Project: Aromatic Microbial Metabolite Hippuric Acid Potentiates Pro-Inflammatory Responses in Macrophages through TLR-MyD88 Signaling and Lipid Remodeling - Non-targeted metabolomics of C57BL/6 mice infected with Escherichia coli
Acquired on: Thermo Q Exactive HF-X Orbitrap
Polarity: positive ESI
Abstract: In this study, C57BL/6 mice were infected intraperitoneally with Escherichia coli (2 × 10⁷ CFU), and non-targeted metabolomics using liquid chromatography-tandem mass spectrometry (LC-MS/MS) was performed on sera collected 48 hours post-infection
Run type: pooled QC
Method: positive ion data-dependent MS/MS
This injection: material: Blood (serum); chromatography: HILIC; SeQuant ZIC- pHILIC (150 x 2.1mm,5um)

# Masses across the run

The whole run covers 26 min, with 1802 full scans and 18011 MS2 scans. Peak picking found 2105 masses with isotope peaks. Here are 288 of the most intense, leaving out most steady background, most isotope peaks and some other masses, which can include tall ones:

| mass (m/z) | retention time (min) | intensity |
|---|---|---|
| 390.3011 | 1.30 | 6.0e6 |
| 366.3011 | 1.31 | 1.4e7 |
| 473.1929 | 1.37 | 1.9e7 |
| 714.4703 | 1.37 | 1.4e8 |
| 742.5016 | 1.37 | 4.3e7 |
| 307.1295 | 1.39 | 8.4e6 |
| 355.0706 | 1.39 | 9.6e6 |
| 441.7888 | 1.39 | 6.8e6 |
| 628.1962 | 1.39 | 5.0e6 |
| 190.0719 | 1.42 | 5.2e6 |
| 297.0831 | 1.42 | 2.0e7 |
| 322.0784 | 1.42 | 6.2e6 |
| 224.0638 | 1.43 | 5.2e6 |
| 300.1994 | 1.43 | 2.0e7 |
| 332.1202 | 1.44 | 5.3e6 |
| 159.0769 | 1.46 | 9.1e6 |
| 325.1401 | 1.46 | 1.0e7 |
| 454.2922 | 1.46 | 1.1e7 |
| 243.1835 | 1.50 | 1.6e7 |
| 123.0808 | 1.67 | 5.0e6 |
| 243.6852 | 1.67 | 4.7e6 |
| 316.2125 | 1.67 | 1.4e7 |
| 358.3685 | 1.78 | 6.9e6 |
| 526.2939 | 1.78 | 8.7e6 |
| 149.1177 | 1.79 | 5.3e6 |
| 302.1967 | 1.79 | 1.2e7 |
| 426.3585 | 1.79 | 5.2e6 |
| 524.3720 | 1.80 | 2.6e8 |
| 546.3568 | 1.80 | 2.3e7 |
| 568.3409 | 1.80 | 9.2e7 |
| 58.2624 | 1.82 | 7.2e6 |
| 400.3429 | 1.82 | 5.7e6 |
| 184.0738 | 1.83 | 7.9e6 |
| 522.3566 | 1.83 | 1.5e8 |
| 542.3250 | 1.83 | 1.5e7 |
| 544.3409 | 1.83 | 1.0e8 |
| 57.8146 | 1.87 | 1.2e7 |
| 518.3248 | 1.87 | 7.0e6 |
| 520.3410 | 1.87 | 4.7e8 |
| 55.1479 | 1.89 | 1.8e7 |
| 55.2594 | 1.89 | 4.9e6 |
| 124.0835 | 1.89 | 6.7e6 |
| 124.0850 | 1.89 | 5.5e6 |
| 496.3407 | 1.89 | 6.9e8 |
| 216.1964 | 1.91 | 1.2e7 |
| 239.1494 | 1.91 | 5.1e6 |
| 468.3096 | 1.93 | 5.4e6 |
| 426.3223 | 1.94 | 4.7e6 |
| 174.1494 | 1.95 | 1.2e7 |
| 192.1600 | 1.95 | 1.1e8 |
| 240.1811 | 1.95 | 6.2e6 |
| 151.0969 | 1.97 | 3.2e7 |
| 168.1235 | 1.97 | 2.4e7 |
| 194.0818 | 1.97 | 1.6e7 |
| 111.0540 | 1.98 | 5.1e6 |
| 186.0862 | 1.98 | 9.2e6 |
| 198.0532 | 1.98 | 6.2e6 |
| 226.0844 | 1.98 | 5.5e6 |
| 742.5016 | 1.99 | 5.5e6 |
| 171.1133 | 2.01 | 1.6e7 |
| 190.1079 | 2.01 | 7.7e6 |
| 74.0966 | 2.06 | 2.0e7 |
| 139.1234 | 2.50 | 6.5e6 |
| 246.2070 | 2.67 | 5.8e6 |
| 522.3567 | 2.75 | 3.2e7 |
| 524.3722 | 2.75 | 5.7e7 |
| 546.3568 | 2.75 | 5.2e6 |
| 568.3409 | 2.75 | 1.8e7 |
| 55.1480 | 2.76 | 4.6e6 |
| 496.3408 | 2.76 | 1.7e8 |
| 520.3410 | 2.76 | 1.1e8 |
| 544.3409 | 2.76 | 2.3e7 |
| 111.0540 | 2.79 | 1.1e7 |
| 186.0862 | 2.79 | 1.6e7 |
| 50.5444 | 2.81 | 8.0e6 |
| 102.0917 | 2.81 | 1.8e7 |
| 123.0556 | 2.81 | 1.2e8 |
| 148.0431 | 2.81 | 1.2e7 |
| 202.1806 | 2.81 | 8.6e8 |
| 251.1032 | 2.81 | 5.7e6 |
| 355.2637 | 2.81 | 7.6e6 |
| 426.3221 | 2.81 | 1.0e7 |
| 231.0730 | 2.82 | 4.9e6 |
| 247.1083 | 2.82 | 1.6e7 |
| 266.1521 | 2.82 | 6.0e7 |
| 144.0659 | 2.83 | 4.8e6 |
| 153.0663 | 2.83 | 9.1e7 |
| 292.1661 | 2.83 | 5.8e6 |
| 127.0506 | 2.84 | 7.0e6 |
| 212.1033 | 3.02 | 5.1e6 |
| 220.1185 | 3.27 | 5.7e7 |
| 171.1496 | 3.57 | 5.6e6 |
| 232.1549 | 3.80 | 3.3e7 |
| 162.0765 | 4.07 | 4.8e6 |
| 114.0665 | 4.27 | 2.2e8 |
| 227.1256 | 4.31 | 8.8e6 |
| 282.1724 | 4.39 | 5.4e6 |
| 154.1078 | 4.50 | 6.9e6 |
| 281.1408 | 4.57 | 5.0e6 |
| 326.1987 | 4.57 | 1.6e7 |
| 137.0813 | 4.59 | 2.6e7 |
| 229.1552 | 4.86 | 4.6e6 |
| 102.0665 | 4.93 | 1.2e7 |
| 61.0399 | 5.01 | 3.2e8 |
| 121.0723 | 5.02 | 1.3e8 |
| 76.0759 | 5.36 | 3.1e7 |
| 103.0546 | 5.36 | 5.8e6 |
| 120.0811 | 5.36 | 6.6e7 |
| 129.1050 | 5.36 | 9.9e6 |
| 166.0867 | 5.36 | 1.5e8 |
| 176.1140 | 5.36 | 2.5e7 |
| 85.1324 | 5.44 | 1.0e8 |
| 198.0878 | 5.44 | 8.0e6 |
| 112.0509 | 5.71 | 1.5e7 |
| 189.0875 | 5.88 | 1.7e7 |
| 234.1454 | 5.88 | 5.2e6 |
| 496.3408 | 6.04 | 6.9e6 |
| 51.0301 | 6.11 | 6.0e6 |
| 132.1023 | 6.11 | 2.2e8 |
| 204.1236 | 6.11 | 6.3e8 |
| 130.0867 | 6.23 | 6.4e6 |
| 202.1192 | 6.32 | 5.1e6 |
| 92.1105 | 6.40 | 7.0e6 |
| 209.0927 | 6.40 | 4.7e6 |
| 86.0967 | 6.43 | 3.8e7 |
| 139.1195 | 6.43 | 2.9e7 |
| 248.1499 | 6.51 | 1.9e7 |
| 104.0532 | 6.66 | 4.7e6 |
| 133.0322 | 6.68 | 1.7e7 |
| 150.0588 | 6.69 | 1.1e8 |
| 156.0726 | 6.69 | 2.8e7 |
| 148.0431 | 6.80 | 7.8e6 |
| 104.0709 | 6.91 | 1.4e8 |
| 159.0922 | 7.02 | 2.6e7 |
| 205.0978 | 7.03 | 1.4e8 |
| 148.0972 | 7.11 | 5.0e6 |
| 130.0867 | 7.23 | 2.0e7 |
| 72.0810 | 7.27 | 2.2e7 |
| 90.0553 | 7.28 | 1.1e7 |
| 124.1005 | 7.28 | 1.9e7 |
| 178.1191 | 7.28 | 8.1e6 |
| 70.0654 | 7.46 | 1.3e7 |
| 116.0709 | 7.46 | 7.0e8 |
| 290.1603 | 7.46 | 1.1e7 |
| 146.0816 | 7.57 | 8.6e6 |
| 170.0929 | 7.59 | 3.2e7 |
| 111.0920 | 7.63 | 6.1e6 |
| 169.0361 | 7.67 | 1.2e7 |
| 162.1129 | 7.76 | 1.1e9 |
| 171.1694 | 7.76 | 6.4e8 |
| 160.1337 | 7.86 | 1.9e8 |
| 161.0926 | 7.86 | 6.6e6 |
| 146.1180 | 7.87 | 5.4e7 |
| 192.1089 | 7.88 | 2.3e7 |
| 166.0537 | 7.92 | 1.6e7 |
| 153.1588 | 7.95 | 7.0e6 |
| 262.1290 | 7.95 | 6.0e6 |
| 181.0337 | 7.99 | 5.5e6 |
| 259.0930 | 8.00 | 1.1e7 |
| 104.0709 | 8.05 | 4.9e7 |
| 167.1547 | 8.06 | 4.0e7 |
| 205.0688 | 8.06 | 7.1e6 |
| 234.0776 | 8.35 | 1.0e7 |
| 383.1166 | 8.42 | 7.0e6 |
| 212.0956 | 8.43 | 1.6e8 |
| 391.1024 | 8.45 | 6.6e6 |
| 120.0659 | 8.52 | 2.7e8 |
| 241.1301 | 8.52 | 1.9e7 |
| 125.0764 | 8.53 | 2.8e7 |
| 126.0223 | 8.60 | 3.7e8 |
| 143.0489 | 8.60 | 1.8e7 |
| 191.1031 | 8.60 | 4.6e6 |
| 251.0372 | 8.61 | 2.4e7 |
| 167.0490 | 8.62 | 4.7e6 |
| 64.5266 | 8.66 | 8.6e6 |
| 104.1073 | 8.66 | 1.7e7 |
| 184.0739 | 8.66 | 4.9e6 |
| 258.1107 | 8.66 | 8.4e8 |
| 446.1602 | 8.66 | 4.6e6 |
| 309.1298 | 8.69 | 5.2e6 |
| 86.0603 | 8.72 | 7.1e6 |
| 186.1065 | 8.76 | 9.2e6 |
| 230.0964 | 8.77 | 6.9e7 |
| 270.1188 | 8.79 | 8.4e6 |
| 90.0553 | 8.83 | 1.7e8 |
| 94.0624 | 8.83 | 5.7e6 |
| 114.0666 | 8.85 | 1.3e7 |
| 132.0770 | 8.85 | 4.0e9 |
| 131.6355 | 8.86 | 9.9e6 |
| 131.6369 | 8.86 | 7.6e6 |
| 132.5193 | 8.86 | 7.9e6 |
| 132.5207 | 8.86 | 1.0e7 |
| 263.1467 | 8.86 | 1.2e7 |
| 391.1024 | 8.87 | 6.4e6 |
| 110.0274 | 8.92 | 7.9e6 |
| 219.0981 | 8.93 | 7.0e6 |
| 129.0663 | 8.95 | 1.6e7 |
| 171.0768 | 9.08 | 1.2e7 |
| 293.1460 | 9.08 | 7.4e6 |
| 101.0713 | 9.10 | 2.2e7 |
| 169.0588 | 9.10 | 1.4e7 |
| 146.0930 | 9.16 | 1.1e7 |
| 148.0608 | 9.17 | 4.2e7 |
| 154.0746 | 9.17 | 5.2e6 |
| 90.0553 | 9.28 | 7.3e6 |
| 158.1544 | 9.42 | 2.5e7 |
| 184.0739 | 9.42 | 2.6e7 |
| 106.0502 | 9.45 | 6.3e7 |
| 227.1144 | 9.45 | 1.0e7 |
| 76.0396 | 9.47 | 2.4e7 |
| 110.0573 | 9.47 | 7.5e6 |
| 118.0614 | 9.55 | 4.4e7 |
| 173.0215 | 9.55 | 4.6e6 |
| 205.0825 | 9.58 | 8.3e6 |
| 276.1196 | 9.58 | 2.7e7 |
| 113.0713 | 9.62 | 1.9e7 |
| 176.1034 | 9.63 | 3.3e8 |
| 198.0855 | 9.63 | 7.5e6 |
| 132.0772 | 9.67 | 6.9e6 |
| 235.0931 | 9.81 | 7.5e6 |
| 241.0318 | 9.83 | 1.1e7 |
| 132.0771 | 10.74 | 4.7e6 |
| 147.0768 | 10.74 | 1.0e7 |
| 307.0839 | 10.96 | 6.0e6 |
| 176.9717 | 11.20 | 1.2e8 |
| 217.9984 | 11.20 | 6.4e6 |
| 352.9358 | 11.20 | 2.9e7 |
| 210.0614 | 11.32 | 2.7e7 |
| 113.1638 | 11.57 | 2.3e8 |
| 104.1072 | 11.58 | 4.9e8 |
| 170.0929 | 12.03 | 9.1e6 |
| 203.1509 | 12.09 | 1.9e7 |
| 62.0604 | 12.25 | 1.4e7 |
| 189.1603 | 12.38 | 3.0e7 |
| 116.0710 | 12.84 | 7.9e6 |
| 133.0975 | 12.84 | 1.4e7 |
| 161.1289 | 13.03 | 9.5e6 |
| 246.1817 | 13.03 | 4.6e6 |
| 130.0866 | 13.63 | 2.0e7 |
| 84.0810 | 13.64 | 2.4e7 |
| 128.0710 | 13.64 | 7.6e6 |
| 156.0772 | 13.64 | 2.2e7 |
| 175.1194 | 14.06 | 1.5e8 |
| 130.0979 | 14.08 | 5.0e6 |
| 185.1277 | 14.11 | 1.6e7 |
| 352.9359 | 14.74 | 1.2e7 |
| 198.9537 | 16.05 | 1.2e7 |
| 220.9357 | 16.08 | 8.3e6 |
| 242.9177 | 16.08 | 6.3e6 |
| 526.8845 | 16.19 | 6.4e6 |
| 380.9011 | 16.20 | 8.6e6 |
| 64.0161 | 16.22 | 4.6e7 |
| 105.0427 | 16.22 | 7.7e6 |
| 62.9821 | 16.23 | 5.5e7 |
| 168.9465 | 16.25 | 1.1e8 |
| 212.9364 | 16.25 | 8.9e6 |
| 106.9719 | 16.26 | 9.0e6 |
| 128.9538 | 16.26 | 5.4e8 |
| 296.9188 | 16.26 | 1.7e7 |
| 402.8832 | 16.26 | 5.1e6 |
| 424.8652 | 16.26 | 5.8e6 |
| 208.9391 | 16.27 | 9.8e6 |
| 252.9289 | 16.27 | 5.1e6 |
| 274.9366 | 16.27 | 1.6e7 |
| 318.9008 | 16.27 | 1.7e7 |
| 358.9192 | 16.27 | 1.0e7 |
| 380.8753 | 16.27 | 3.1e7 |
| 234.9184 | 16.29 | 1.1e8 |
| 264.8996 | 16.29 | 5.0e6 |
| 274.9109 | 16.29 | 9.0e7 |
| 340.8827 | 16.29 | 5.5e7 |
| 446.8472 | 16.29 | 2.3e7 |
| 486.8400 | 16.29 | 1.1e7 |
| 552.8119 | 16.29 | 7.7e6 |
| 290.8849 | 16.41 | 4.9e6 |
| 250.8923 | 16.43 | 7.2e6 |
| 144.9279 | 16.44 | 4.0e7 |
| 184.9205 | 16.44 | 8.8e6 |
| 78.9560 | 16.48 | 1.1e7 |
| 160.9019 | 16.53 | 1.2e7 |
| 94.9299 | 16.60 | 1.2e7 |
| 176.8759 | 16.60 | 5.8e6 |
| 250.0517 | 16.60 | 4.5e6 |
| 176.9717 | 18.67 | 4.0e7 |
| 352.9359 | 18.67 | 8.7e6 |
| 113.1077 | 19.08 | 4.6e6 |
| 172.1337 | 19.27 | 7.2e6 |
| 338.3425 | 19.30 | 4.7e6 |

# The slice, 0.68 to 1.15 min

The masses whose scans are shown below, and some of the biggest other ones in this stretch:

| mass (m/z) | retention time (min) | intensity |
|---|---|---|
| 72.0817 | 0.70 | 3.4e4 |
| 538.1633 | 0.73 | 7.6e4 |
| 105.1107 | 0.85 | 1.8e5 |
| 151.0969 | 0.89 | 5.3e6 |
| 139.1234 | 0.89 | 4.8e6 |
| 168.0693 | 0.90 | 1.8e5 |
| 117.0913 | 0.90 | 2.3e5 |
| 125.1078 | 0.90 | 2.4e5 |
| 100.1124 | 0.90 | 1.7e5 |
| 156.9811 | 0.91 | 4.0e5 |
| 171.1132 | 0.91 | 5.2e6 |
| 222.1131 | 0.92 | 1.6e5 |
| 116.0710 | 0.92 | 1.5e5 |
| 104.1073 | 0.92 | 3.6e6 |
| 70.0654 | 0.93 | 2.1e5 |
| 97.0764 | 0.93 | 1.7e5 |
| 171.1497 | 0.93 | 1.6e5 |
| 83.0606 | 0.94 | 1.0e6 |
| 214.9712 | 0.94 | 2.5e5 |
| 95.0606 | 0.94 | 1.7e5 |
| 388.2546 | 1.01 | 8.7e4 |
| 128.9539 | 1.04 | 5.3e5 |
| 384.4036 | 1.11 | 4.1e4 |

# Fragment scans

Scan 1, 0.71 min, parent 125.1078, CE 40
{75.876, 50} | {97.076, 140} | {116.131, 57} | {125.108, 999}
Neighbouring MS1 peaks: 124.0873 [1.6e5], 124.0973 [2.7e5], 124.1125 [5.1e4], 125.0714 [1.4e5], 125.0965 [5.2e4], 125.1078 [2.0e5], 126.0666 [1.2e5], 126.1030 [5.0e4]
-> The ion is C7H13N2+. (p = 0.96).
Peaks:
- 97.076 C5H9N2+ (loss of C2H4)
- 125.108 C7H13N2+ (precursor)

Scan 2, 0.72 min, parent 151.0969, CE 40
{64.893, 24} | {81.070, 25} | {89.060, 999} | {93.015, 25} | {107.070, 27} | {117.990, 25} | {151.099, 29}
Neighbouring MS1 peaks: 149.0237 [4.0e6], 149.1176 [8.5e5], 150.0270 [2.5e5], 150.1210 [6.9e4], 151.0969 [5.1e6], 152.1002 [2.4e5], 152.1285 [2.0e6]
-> The ion is C6H15O4+. (p = 1.00).
Peaks:
- 89.060 C4H9O2+ (loss of C2H6O2)
- 151.099 C6H15O4+ (precursor)

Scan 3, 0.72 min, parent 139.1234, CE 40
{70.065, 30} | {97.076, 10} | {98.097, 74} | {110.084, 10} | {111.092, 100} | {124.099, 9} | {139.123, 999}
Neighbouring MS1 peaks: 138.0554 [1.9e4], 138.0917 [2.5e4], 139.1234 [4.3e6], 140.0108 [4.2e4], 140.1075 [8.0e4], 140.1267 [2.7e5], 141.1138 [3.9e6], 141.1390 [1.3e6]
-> The ion is C8H15N2+. (p = 1.00).
Peaks:
- 70.065 C4H8N+ (loss of C4H7N)
- 97.076 C5H9N2+ (loss of C3H6)
- 98.097 C6H12N+ (loss of C2H3N)
- 111.092 C6H11N2+ (loss of C2H4)
- 139.123 C8H15N2+ (precursor)

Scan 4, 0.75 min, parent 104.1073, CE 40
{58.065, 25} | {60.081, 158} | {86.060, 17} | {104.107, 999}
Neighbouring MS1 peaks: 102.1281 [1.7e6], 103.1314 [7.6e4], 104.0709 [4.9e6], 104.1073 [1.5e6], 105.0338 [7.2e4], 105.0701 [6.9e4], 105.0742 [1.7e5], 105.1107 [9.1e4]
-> Tentatively Choline, C[N+](C)(C)CCO or a related isomer (C5H14NO, [M]+). (p = 0.62) Likely class: Organonitrogen compounds. The spectrum may be mixed.
Chance of each structure for C5H14NO [M]+:
- Choline, C[N+](C)(C)CCO (46%)
- not listed (54%)
Peaks:
- 58.065 C3H8N+ (loss of C2H6O)
- 60.081 C3H10N+ (loss of C2H4O)
- 104.107 C5H14NO+ (precursor)

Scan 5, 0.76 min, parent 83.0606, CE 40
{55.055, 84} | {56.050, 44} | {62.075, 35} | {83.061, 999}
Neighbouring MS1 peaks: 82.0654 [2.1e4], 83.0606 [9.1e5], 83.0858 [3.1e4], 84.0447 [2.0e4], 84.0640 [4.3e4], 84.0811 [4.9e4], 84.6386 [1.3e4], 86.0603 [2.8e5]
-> C4H7N2+; most likely C4H6N2 as [M+H]+. No structure assigned.

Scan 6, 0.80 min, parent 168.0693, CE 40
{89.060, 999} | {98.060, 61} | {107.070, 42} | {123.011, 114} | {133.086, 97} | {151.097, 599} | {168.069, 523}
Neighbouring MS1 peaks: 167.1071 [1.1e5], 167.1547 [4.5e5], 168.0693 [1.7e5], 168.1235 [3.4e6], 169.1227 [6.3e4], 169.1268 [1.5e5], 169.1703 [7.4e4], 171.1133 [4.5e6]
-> Low-mass fragments fit 89.060 C4H9O2+. The spectrum may be mixed.

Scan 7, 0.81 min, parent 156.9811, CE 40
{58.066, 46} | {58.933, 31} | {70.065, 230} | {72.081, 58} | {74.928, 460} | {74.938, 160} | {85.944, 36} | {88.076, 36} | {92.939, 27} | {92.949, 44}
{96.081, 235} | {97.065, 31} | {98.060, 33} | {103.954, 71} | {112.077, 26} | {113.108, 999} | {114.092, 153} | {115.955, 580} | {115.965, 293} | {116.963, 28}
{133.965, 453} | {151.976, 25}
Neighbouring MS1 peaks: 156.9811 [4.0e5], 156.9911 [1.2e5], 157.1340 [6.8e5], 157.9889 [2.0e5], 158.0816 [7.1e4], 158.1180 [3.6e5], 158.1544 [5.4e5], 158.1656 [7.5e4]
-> Unknown. The spectrum may be mixed.

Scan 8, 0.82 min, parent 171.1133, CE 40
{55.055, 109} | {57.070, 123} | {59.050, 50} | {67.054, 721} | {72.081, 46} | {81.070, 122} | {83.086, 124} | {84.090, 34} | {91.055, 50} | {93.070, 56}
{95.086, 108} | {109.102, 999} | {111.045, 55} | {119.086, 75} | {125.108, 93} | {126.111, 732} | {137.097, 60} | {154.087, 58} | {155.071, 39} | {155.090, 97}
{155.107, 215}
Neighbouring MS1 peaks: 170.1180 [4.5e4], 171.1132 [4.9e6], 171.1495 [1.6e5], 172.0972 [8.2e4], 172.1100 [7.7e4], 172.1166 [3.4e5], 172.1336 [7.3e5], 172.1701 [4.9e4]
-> The ion is C8H15N2O2+.

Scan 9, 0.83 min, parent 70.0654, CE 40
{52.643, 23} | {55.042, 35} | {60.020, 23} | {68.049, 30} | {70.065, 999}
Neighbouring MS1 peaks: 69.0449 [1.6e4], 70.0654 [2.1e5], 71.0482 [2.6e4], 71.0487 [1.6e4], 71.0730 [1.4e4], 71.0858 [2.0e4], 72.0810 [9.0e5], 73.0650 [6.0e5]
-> C4H8N+; most likely C4H7N as [M+H]+. No structure assigned.

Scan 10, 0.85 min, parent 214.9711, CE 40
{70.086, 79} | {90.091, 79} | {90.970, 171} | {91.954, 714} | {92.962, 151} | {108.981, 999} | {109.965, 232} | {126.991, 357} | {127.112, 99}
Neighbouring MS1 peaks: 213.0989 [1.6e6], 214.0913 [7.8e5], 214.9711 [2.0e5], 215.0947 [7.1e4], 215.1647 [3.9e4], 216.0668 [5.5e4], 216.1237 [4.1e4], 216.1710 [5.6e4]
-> Likely inorganic or metal-containing ion. (p = 0.80)

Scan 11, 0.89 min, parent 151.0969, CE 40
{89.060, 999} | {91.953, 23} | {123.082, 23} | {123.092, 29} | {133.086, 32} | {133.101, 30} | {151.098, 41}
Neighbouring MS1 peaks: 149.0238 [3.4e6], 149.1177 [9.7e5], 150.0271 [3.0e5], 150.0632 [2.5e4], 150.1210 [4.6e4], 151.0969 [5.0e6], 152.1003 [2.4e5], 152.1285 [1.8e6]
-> The ion is C6H15O4+. (p = 1.00). Likely class: Organooxygen compounds.
Peaks:
- 89.060 C4H9O2+ (loss of C2H6O2)
- 151.098 C6H15O4+ (precursor)

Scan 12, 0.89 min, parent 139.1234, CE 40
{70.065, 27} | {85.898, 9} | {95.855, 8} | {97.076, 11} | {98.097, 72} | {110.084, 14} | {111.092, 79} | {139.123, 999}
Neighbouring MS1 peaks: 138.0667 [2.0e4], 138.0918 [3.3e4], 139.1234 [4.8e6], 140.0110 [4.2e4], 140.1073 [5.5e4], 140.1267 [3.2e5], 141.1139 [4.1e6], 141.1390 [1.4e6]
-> The ion is C8H15N2+. (p = 1.00).
Peaks:
- 70.065 C4H8N+ (loss of C4H7N)
- 97.076 C5H9N2+ (loss of C3H6)
- 98.097 C6H12N+ (loss of C2H3N)
- 111.092 C6H11N2+ (loss of C2H4)
- 139.123 C8H15N2+ (precursor)

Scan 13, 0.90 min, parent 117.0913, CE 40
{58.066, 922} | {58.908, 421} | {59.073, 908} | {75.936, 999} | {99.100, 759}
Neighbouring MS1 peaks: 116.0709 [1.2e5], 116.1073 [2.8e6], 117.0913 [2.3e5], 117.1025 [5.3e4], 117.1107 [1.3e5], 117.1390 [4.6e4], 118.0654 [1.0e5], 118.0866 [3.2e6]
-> Ion formula probably C6H13O2+. May be an in-source fragment. Much of the strong signal is not assigned to this ion. The spectrum may be mixed.

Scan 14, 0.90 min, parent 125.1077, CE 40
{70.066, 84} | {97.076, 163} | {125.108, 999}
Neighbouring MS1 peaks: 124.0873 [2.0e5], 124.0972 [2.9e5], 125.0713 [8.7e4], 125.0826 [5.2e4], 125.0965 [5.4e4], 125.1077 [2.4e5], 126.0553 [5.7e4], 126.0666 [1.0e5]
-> The ion is C7H13N2+. This scan alone may not settle the call. (p = 0.98) The spectrum may be mixed.
Peaks:
- 70.066 C4H8N+ (loss of C3H5N)
- 97.076 C5H9N2+ (loss of C2H4)
- 125.108 C7H13N2+ (precursor)

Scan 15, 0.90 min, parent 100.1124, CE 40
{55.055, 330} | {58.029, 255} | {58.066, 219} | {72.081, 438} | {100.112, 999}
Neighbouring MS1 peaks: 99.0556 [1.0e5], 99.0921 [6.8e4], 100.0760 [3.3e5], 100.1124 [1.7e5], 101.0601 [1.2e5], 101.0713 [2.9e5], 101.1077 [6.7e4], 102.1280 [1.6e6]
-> C6H14N+; most likely C6H13N as [M+H]+. No structure assigned. (p = 0.82) Likely class: Organonitrogen compounds. The spectrum may be mixed.
Chance of each structure for C6H13N [M+H]+:
- 2-ethyl-2,3-dimethylaziridine, CCC1(C)NC1C (9%)
- 2,2,3-trimethylcyclopropan-1-amine, CC1C(N)C1(C)C (6%)
- N-ethylpyrrolidine, CCN1CCCC1 (6%)
- not listed (79%)
Peaks:
- 55.055 C4H7+ (loss of C2H7N)
- 58.066 C3H8N+ (loss of C3H6)
- 72.081 C4H10N+ (loss of C2H4)
- 100.112 C6H14N+ (precursor)

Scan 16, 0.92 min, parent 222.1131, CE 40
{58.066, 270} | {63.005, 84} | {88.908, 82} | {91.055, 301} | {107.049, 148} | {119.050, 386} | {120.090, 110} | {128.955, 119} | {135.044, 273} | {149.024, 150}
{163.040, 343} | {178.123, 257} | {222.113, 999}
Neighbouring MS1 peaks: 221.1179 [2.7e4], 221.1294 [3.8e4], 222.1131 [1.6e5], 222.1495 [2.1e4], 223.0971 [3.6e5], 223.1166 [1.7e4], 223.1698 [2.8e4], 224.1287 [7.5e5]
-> The ion is C12H16NO3+. (p = 1.00).
Peaks:
- 58.066 C3H8N+ (loss of C9H8O3)
- 91.055 C7H7+ (loss of C5H9NO3)
- 107.049 C7H7O+ (loss of C5H9NO2)
- 119.050 C8H7O+ (loss of C4H9NO2)
- 135.044 C8H7O2+ (loss of C4H9NO)
- 149.024 C8H5O3+ (loss of C4H11N)
- 163.040 C9H7O3+ (loss of C3H9N)
- 178.123 C11H16NO+ (loss of CO2)
- 222.113 C12H16NO3+ (precursor)

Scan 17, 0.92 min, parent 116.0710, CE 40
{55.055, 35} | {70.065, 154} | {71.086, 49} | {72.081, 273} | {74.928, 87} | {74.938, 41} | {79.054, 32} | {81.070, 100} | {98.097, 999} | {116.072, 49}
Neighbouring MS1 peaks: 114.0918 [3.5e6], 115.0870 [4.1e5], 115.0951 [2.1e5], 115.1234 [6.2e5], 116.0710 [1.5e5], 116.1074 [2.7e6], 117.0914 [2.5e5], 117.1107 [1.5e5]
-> C5H10NO2+; most likely C5H9NO2 as [M+H]+. No structure assigned. Much of the strong signal is not assigned to this ion. The spectrum may be mixed.

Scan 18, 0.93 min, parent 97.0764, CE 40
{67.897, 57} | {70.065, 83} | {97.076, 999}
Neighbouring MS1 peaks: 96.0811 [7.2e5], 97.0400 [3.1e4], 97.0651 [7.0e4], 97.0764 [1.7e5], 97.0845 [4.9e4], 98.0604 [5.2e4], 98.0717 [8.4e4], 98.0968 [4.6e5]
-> Ion formula probably C5H9N2+. Another ion of the same compound would help confirm this. (p = 0.90).
Peaks:
- 70.065 C4H8N+ (loss of HCN)
- 97.076 C5H9N2+ (precursor)

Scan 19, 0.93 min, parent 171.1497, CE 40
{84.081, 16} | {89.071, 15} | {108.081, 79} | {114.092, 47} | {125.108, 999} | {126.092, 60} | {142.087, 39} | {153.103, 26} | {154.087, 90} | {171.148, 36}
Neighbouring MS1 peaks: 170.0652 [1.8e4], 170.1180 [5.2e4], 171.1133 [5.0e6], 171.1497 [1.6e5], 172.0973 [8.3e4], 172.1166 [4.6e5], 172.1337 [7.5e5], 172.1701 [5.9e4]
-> C9H19N2O+; most likely C9H18N2O as [M+H]+. No structure assigned. (p = 0.80) The spectrum may be mixed.
Peaks:
- 108.081 C7H10N+
- 114.092 C6H12NO+ (loss of C3H7N)
- 125.108 C7H13N2+ (loss of C2H6O)
- 126.092 C7H12NO+ (loss of C2H7N)

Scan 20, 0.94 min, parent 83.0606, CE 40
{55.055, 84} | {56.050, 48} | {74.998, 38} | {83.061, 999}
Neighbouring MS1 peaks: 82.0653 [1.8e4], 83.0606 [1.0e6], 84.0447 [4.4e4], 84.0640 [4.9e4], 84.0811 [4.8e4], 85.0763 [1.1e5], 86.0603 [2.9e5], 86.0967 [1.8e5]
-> C4H7N2+; most likely C4H6N2 as [M+H]+. No structure assigned.

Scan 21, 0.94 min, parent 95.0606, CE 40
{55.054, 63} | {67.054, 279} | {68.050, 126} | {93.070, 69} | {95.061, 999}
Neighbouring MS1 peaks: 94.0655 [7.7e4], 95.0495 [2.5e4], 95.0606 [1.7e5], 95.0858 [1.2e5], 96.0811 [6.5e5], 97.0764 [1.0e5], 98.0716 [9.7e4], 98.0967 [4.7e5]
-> C5H7N2+; most likely C5H6N2 as [M+H]+. No structure assigned.

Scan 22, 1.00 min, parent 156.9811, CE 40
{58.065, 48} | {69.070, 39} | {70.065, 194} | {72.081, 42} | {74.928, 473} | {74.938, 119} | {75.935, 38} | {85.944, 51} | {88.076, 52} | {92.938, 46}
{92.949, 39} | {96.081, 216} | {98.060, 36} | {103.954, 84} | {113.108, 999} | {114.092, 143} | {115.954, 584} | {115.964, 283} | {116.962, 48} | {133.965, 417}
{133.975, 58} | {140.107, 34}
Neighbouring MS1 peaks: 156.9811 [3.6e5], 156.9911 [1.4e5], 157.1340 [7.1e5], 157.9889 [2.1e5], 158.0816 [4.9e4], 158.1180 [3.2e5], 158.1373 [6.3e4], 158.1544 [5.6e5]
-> No annotation. The spectrum may be mixed.

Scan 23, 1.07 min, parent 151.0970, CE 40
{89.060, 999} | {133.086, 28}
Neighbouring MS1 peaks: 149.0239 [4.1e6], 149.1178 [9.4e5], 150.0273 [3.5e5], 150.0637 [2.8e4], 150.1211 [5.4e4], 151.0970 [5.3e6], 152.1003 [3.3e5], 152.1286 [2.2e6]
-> Tentatively Triethylene glycol, OCCOCCOCCO or a related isomer (C6H14O4, [M+H]+). (p = 0.53). Likely class: Organooxygen compounds.
Chance of each structure for C6H14O4 [M+H]+:
- Triethylene glycol, OCCOCCOCCO (48%)
- not listed (52%)
Peaks:
- 89.060 C4H9O2+ (loss of C2H6O2)

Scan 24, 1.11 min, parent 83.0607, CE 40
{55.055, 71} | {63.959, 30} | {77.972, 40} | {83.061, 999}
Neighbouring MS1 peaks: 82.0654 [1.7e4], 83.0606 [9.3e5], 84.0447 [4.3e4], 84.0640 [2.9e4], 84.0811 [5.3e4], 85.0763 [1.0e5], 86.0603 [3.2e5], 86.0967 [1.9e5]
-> The ion is C4H7N2+.

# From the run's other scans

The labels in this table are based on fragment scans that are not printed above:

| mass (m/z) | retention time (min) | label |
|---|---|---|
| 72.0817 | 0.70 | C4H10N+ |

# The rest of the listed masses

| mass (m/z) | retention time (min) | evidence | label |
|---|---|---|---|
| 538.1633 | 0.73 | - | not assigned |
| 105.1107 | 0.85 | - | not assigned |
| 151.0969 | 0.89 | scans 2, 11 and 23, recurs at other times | tentatively Triethylene glycol or an isomer, C6H14O4 [M+H]+, usually a lab contaminant (perhaps background, or a peak's tail) |
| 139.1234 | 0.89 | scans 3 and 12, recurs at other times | C8H15N2+ (perhaps background, or a peak's tail) |
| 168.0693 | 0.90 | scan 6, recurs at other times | not assigned (perhaps background, or a peak's tail) |
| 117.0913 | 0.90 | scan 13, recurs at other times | tentatively C6H13O2+ (the spectrum may be mixed) (perhaps background, or a peak's tail) |
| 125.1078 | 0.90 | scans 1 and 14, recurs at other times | C7H13N2+ (perhaps background, or a peak's tail) |
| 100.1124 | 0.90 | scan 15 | probably C6H13N [M+H]+ (the spectrum may be mixed) |
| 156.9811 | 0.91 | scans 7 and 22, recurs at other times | not assigned (perhaps background, or a peak's tail) |
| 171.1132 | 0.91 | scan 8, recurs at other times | probably C8H15N2O2+ (perhaps background, or a peak's tail) |
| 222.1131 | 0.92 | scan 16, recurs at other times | C12H16NO3+ (perhaps background, or a peak's tail) |
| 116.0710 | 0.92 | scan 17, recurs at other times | probably C5H9NO2 [M+H]+ (the spectrum may be mixed) (perhaps background, or a peak's tail) |
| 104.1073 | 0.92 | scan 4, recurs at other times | tentatively Choline or an isomer, C5H14NO [M]+ (the spectrum may be mixed) (perhaps background, or a peak's tail) |
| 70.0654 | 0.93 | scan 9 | probably C4H7N [M+H]+ |
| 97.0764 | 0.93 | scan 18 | tentatively C5H9N2+ |
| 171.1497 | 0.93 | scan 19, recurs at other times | probably C9H18N2O [M+H]+ (the spectrum may be mixed) (perhaps background, or a peak's tail) |
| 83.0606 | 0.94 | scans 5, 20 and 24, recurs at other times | probably C4H6N2 [M+H]+ (perhaps background, or a peak's tail) |
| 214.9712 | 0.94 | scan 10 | probably an inorganic or metal-containing ion |
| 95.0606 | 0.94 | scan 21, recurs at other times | probably C5H6N2 [M+H]+ (perhaps background, or a peak's tail) |
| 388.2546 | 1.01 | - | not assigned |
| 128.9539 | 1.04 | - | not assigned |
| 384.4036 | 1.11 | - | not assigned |